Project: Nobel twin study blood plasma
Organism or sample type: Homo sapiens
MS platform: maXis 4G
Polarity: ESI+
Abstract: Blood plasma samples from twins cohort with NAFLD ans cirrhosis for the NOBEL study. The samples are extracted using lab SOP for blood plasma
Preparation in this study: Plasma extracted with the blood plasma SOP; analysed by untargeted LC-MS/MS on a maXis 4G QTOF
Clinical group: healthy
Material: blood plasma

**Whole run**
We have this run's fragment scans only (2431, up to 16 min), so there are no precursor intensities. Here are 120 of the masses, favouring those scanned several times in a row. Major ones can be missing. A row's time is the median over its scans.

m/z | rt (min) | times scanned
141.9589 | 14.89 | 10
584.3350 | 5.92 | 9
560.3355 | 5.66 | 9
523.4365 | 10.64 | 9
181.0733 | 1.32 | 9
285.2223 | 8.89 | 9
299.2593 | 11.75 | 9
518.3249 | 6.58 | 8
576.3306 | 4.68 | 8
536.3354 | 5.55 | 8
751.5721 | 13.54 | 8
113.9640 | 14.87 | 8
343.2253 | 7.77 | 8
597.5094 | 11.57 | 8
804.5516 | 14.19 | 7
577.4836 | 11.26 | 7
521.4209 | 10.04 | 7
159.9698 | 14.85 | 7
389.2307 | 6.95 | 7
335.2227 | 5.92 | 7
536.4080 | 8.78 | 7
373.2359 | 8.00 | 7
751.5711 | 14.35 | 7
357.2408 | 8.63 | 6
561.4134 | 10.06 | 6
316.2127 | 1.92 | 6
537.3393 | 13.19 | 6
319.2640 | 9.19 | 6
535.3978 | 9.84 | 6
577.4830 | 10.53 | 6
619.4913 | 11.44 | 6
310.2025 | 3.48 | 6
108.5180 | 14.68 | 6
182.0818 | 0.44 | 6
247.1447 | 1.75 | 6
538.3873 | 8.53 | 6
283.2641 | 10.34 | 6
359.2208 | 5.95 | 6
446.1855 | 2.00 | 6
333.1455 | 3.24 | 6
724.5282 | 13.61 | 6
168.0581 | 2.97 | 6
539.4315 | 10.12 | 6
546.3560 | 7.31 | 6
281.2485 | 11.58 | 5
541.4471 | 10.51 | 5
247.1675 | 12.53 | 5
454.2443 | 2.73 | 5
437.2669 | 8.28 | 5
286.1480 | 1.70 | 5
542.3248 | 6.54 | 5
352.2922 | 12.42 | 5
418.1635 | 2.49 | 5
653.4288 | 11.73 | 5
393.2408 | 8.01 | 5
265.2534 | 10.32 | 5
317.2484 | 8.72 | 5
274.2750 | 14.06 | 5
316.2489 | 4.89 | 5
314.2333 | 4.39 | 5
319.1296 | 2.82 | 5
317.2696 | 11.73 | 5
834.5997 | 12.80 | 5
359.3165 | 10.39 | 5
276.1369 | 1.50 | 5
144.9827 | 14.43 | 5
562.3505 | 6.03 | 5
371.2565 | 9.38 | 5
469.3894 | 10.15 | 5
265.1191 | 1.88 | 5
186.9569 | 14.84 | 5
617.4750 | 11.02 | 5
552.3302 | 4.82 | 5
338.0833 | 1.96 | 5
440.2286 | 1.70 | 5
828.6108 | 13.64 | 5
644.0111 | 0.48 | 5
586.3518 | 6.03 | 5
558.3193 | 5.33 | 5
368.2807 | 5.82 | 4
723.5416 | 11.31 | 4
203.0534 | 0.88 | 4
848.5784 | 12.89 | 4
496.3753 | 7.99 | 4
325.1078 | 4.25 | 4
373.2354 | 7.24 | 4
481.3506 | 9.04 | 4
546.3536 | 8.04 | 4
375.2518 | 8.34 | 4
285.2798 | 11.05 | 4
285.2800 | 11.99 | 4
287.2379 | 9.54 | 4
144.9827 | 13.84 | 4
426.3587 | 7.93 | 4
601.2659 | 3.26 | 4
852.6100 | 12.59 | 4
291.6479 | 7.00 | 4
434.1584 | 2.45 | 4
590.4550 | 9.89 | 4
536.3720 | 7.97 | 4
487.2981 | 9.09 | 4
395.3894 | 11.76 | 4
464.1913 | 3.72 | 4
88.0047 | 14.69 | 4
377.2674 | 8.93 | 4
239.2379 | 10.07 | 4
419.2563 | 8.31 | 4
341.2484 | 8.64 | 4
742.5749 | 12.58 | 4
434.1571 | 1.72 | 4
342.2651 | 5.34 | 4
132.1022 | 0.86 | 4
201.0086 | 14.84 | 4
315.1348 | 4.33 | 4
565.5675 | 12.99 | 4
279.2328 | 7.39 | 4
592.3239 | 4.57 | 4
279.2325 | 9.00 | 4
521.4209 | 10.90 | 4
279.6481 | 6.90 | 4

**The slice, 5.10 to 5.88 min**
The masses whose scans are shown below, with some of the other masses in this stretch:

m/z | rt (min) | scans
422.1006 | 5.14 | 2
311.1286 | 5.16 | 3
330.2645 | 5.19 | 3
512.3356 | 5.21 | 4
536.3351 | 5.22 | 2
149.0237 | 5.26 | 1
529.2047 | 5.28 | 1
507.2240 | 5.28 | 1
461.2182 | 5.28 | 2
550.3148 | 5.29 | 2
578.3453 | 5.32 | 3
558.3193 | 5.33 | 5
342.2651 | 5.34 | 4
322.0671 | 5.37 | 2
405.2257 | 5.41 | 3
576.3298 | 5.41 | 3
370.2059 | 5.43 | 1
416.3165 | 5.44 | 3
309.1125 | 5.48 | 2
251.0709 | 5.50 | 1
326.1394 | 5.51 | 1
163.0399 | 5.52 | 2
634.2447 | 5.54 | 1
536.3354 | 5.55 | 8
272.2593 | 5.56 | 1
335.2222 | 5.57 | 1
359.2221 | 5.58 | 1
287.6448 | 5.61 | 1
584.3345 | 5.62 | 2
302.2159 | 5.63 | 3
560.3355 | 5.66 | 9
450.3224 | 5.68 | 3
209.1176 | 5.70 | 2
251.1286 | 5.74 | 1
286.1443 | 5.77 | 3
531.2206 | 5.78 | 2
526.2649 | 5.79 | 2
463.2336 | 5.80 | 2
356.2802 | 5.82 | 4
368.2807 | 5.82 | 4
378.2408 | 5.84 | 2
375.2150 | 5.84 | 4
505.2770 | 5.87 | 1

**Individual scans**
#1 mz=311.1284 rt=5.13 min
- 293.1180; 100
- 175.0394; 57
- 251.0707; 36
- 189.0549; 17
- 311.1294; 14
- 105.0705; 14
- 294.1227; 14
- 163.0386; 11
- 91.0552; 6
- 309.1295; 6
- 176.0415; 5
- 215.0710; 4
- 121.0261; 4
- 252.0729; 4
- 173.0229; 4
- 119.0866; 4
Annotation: The ion is C19H19O4+. Confidence 1.00. Class: Coumarins and derivatives.
Annotated peaks:
  91.0552 C7H7+
  105.0705 C8H9+
  163.0386 C9H7O3+ loss of C10H12O
  175.0394 C10H7O3+ loss of C9H12O
  189.0549 C11H9O3+ loss of C8H10O
  251.0707 C16H11O3+ loss of C3H8O
  293.1180 C19H17O3+ loss of H2O
  311.1294 C19H19O4+ precursor

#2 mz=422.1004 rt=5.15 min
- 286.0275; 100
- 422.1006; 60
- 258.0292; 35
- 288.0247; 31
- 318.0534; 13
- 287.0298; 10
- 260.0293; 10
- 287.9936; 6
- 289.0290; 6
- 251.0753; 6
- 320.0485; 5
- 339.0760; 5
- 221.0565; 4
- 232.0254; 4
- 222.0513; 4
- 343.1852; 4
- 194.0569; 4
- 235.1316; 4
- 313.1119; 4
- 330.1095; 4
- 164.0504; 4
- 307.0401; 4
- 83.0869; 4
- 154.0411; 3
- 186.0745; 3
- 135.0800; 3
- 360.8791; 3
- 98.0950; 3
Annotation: [M+H]+ of C20H20ClNO7: O-Des[2-aminoethyl]-O-carboxymethyl dehydroamlodipine, CCOC(=O)c1c(COCC(=O)O)nc(C)c(C(=O)OC)c1-c1ccccc1Cl, or an isomer much like it. Confidence 0.91.
Annotated peaks:
  232.0254 C11H6NO5+ loss of C9H15ClO2
  258.0292 C11H11ClO5+•
  286.0275 C15H9ClNO3+ loss of C5H12O4
  318.0534 C16H13ClNO4+ loss of C4H8O3
  320.0485 C19H11ClNO2+
  422.1006 C20H21ClNO7+ precursor
Ranked candidates for C20H20ClNO7 [M+H]+:
  O-Des[2-aminoethyl]-O-carboxymethyl dehydroamlodipine, CCOC(=O)c1c(COCC(=O)O)nc(C)c(C(=O)OC)c1-c1ccccc1Cl (42%)
  something else (58%)

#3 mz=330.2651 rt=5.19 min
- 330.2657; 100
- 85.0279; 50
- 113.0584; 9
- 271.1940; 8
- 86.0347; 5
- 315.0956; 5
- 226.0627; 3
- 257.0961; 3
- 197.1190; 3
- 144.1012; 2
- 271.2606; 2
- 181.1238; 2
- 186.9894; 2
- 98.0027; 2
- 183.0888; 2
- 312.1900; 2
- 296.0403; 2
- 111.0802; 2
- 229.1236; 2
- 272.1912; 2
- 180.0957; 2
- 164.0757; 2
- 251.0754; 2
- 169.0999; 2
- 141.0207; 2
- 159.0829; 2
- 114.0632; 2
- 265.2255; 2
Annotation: The ion is C18H36NO4+. Confidence 0.94. Class: Fatty Acyls.
Annotated peaks:
  85.0279 C4H5O2+
  111.0802 C7H11O+
  181.1238 C11H17O2+
  330.2657 C18H36NO4+ precursor

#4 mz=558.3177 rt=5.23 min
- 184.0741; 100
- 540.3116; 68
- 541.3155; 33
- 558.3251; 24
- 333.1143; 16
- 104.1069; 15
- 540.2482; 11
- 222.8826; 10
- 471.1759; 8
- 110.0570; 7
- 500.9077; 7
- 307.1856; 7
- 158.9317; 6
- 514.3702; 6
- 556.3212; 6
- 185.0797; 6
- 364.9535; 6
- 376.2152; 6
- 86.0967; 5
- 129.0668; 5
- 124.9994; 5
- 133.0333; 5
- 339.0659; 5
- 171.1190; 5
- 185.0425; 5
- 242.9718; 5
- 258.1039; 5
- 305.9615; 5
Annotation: Ion formula probably C28H49NO8P+. Confidence 0.74.
Annotated peaks:
  86.0967 C5H12N+
  104.1069 C5H14NO+
  124.9994 C2H6O4P+
  184.0741 C5H15NO4P+
  540.3116 C28H47NO7P+ loss of H2O

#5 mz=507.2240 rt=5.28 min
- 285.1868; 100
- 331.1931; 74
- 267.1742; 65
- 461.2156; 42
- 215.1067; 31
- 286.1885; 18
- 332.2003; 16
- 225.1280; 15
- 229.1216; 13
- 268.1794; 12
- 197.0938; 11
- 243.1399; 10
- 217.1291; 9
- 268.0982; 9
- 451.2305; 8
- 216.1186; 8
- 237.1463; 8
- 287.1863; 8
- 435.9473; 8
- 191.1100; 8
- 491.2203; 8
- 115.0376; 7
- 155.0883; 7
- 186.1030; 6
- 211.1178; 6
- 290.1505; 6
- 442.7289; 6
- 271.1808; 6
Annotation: The ion is C26H35O10+. Confidence 0.98.
Annotated peaks:
  211.1178 C8H19O6+
  215.1067 C14H15O2+
  225.1280 C16H17O+
  229.1216 C15H17O2+
  243.1399 C16H19O2+
  267.1742 C19H23O+
  285.1868 C19H25O2+
  287.1863 C15H27O5+
  331.1931 C20H27O4+ loss of C6H8O6
  332.2003 C20H28O4+•
  461.2156 C25H33O8+ loss of CH2O2

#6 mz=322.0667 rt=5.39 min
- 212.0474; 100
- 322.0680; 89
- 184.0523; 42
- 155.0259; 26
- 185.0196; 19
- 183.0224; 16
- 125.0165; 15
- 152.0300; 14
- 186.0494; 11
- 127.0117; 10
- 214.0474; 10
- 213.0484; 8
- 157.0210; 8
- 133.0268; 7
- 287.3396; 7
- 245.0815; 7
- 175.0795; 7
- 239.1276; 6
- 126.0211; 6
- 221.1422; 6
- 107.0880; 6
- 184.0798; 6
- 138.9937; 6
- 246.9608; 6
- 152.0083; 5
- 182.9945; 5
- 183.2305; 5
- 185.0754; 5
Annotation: Tentative: Clopidogrel (C16H16ClNO2S, [M+H]+), COC(=O)C(c1ccccc1Cl)N1CCc2sccc2C1, or a close isomer.
Annotated peaks:
  125.0165 C7H6Cl+ loss of C9H11NO2S
  152.0300 C5H11ClNS+ loss of C11H6O2
  155.0259 C8H8ClO+ loss of C8H9NOS
  184.0523 C9H11ClNO+ loss of C7H6OS
  185.0196 C9H10ClS+ loss of C7H7NO2
  186.0494 C12H10S+•
  212.0474 C10H11ClNO2+ loss of C6H6S
  322.0680 C16H17ClNO2S+ precursor

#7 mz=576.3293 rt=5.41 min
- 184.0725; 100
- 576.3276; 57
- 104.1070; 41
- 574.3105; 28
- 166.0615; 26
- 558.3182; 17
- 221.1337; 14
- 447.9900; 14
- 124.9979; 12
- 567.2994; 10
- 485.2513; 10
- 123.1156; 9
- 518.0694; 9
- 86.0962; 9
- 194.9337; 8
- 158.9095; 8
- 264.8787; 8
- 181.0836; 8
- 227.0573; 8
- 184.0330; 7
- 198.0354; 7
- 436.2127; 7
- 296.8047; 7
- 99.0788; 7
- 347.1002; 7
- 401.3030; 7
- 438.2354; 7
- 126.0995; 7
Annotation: The ion is C28H51NO9P+. Confidence 0.93.
Annotated peaks:
  86.0962 C5H12N+
  104.1070 C5H14NO+
  194.9337 C3O8P+
  221.1337 C17H17+
  436.2127 C19H35NO8P+ loss of C9H16O
  558.3182 C28H49NO8P+ loss of H2O
  576.3276 C28H51NO9P+ precursor

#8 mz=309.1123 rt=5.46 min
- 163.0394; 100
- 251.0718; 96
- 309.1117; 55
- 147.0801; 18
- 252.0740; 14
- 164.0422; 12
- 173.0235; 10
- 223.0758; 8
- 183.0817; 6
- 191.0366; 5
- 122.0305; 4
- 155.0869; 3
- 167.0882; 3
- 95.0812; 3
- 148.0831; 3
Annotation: The ion is C19H17O4+. Confidence 1.00.
Annotated peaks:
  147.0801 C10H11O+ loss of C9H6O3
  163.0394 C9H7O3+ loss of C10H10O
  183.0817 C13H11O+ loss of C6H6O3
  223.0758 C15H11O2+ loss of C4H6O2
  251.0718 C16H11O3+ loss of C3H6O
  309.1117 C19H17O4+ precursor

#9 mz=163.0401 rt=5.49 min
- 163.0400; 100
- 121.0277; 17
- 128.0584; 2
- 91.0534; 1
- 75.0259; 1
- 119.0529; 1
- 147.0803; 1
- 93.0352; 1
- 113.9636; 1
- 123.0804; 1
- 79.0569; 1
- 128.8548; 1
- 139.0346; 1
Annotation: Ion formula probably C9H7O3+. May be an in-source fragment.

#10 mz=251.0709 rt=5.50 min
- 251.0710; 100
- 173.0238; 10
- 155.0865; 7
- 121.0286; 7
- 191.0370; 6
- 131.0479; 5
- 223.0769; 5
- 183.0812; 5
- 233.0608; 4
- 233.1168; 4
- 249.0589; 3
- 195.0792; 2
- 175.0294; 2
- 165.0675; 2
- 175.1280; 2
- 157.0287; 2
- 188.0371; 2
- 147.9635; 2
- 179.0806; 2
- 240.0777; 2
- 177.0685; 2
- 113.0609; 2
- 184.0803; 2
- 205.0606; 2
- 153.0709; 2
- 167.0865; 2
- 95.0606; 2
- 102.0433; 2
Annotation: The ion is C16H11O3+.

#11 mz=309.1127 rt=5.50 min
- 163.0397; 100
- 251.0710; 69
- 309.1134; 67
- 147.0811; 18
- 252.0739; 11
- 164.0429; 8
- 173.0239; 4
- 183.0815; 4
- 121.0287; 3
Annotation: The ion is C19H17O4+. Confidence 1.00.
Annotated peaks:
  147.0811 C10H11O+ loss of C9H6O3
  163.0397 C9H7O3+ loss of C10H10O
  183.0815 C13H11O+ loss of C6H6O3
  251.0710 C16H11O3+ loss of C3H6O
  309.1134 C19H17O4+ precursor

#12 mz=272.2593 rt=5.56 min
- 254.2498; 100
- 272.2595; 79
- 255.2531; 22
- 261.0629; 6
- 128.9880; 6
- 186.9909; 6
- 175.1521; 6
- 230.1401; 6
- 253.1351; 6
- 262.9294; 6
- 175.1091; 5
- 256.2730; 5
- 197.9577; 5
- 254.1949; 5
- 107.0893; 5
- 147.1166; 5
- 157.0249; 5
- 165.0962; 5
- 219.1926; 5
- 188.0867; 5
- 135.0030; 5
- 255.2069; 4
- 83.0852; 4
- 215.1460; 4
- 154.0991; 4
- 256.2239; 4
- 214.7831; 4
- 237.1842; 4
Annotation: The ion is C16H34NO2+. Confidence 0.95.
Annotated peaks:
  83.0852 C6H11+ loss of C10H23NO2
  147.1166 C11H15+
  254.2498 C16H32NO+ loss of H2O
  272.2595 C16H34NO2+ precursor
Ranked candidates for C16H33NO2 [M+H]+:
  3-dehydrohexadecasphinganine, CCCCCCCCCCCCCC(=O)C(N)CO (15%)
  something else (85%)

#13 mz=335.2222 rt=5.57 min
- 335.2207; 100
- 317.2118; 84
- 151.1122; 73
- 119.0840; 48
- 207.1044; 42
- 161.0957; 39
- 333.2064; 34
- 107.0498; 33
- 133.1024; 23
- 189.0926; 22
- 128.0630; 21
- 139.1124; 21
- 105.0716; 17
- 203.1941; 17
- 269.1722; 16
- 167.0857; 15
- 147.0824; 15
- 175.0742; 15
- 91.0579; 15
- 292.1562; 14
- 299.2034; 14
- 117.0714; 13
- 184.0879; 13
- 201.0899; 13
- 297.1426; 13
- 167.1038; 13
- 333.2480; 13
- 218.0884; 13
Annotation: The ion is C20H31O4+.

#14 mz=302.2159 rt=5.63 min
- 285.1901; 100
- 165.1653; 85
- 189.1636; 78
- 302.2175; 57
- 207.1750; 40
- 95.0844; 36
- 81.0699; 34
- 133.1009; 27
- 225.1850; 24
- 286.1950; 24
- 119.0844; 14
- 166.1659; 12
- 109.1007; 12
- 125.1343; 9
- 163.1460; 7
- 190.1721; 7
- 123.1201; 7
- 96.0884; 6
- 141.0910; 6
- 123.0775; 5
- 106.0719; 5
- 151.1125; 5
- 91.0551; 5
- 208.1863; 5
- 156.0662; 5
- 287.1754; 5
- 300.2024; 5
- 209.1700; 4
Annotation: The ion is C16H32NO2S+. Confidence 0.97.
Annotated peaks:
  81.0699 C6H9+
  91.0551 C7H7+
  109.1007 C8H13+ loss of C8H19NO2S
  133.1009 C10H13+
  141.0910 C8H13O2+ loss of C8H19NS
  151.1125 C10H15O+
  189.1636 C14H21+
  207.1750 C14H23O+
  225.1850 C14H25O2+ loss of C2H7NS
  285.1901 C16H29O2S+ loss of NH3
  302.2175 C16H32NO2S+ precursor

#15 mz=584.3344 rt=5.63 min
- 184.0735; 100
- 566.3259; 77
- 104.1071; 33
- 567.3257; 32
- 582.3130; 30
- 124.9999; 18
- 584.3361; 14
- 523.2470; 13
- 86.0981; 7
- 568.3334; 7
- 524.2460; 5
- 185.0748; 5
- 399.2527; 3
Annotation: C30H51NO8P+; most likely C30H50NO8P as [M+H]+. No structure assigned. Confidence 0.94. Class: Glycerophospholipids.
Annotated peaks:
  104.1071 C5H14NO+
  124.9999 C2H6O4P+
  184.0735 C5H15NO4P+
  566.3259 C30H49NO7P+ loss of H2O
  584.3361 C30H51NO8P+ precursor

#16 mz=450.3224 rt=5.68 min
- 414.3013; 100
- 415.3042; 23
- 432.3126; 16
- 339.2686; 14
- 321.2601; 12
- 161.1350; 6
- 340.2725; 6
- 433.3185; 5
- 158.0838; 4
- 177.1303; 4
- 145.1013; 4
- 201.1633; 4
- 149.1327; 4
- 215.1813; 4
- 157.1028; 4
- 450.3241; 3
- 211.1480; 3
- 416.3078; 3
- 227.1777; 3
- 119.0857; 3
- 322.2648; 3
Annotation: [M+H]+ of C26H43NO5. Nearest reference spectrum Glycoursodeoxycholic acid, CC(CCC(=O)NCC(=O)O)C1CCC2C3C(O)CC4CC(O)CCC4(C)C3CCC12C; the fit is partial, so an isomer is as likely. Class: Lipids and lipid-like molecules > Steroids and steroid derivatives.
Annotated peaks:
  201.1633 C15H21+
  211.1480 C16H19+
  321.2601 C24H33+
  339.2686 C24H35O+
  414.3013 C26H40NO3+ loss of 2 H2O
  432.3126 C26H42NO4+ loss of H2O
  450.3241 C26H44NO5+ precursor

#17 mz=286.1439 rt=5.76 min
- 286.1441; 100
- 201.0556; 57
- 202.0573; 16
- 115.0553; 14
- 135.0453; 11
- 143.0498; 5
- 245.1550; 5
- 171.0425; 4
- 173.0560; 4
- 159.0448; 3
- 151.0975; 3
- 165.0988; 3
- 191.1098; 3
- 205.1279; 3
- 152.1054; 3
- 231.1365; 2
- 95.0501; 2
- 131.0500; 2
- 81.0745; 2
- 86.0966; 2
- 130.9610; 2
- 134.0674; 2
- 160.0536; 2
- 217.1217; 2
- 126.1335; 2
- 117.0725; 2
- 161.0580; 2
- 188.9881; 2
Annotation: The ion is C17H20NO3+. Confidence 1.00. Class: Benzodioxoles.
Annotated peaks:
  115.0553 C9H7+ loss of C8H13NO3
  135.0453 C8H7O2+ loss of C9H13NO
  143.0498 C10H7O+ loss of C7H13NO2
  159.0448 C10H7O2+ loss of C7H13NO
  201.0556 C12H9O3+ loss of C5H11N
  286.1441 C17H20NO3+ precursor

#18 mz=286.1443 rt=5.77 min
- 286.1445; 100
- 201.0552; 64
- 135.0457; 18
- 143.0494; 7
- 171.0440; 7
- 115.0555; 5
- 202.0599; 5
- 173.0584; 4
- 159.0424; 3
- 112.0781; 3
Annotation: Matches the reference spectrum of Piperine. Formula C17H19NO3, ion [M+H]+, structure C1Oc2ccc(C=CC=CC(=O)N3CCCCC3)cc2O1. Compound class: Alkaloids and derivatives.
Annotated peaks:
  115.0555 C9H7+ loss of C8H13NO3
  143.0494 C10H7O+ loss of C7H13NO2
  171.0440 C11H7O2+ loss of C6H13NO
  201.0552 C12H9O3+ (*C(=O)C=CC=Cc1ccc2c(c1)OCO2)
  286.1445 C17H20NO3+ precursor

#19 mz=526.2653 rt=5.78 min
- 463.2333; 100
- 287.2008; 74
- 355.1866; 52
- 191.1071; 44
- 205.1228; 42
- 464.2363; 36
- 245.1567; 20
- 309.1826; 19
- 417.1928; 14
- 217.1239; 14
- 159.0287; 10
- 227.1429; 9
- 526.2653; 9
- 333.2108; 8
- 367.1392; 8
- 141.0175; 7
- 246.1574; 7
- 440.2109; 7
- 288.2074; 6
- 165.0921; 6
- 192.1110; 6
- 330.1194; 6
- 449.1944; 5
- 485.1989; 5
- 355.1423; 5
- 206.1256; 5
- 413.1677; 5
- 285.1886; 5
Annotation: The ion is C26H40NO10+. Confidence 0.92.
Annotated peaks:
  159.0287 C6H7O5+
  165.0921 C10H13O2+
  191.1071 C12H15O2+
  205.1228 C13H17O2+
  217.1239 C14H17O2+
  227.1429 C16H19O+
  287.2008 C19H27O2+
  330.1194 C14H20NO8+ loss of C12H20O2
  367.1392 C18H23O8+ loss of C8H17NO2
  417.1928 C23H29O7+
  463.2333 C25H35O8+ loss of CH5NO2
  526.2653 C26H40NO10+ precursor

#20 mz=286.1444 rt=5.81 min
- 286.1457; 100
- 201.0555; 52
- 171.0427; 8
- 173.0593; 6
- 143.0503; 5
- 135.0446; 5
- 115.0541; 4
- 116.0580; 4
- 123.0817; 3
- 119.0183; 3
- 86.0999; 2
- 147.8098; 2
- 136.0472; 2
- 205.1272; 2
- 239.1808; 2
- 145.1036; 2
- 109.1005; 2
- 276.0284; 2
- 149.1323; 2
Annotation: [M+H]+ of C17H19NO3. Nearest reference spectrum Piperine, O1COc2ccc(C=CC=CC(=O)N3CCCCC3)cc21; the fit is partial, so an isomer is as likely.
Annotated peaks:
  115.0541 C9H7+ loss of C8H13NO3
  135.0446 C8H7O2+ loss of C9H13NO
  143.0503 C10H7O+ loss of C7H13NO2
  173.0593 C11H9O2+ loss of C6H11NO
  201.0555 C12H9O3+ loss of C5H11N
  286.1457 C17H20NO3+ precursor

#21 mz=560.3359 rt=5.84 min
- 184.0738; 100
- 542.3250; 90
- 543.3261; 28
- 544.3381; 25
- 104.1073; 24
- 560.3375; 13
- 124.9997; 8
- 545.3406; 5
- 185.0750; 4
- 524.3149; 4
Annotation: Probably LPC 20:4;O, C28H50NO8P, as [M+H]+. Confidence 0.81.
Annotated peaks:
  104.1073 C5H14NO+
  124.9997 C2H6O4P+
  184.0738 C5H15NO4P+
  542.3250 C28H49NO7P+ loss of H2O
  560.3375 C28H51NO8P+ precursor

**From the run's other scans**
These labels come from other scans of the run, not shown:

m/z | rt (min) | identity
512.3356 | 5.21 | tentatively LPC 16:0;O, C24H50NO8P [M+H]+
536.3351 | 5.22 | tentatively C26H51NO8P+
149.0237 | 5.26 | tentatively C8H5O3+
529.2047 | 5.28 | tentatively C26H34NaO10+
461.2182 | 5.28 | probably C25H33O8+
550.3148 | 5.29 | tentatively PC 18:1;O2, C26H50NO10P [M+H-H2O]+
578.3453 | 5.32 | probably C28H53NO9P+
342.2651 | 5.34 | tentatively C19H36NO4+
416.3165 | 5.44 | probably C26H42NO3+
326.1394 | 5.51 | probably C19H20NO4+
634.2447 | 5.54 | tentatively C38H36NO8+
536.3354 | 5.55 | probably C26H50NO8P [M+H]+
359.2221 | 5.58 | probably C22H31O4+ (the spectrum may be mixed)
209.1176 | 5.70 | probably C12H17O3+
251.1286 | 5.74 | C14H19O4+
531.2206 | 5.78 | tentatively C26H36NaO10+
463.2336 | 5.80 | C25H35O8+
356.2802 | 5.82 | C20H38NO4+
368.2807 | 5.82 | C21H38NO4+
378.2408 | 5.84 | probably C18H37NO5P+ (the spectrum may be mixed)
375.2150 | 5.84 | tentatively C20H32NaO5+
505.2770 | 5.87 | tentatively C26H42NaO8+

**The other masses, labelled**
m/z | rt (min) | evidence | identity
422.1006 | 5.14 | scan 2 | O-Des[2-aminoethyl]-O-carboxymethyl dehydroamlodipine or an isomer, C20H20ClNO7 [M+H]+
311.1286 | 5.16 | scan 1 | C19H19O4+
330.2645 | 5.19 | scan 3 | C18H36NO4+
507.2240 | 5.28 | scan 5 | C26H35O10+
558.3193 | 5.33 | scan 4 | tentatively C28H49NO8P+
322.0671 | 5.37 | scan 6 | tentatively Clopidogrel or an isomer, C16H16ClNO2S [M+H]+
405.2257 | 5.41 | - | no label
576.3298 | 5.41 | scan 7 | C28H51NO9P+
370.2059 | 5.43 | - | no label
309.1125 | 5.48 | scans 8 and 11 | C19H17O4+
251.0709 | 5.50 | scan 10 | probably C16H11O3+
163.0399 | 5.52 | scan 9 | tentatively C9H7O3+
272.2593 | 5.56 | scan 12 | C16H34NO2+
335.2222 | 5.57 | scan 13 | probably C20H31O4+
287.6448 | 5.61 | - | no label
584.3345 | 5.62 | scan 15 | probably C30H50NO8P [M+H]+
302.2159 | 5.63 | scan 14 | C16H32NO2S+
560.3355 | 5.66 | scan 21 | likely LPC 20:4;O, C28H50NO8P [M+H]+
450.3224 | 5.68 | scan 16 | tentatively Glycoursodeoxycholic acid or an isomer, C26H43NO5 [M+H]+
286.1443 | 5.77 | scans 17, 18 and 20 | putatively Piperine, C17H19NO3 [M+H]+
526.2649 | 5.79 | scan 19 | C26H40NO10+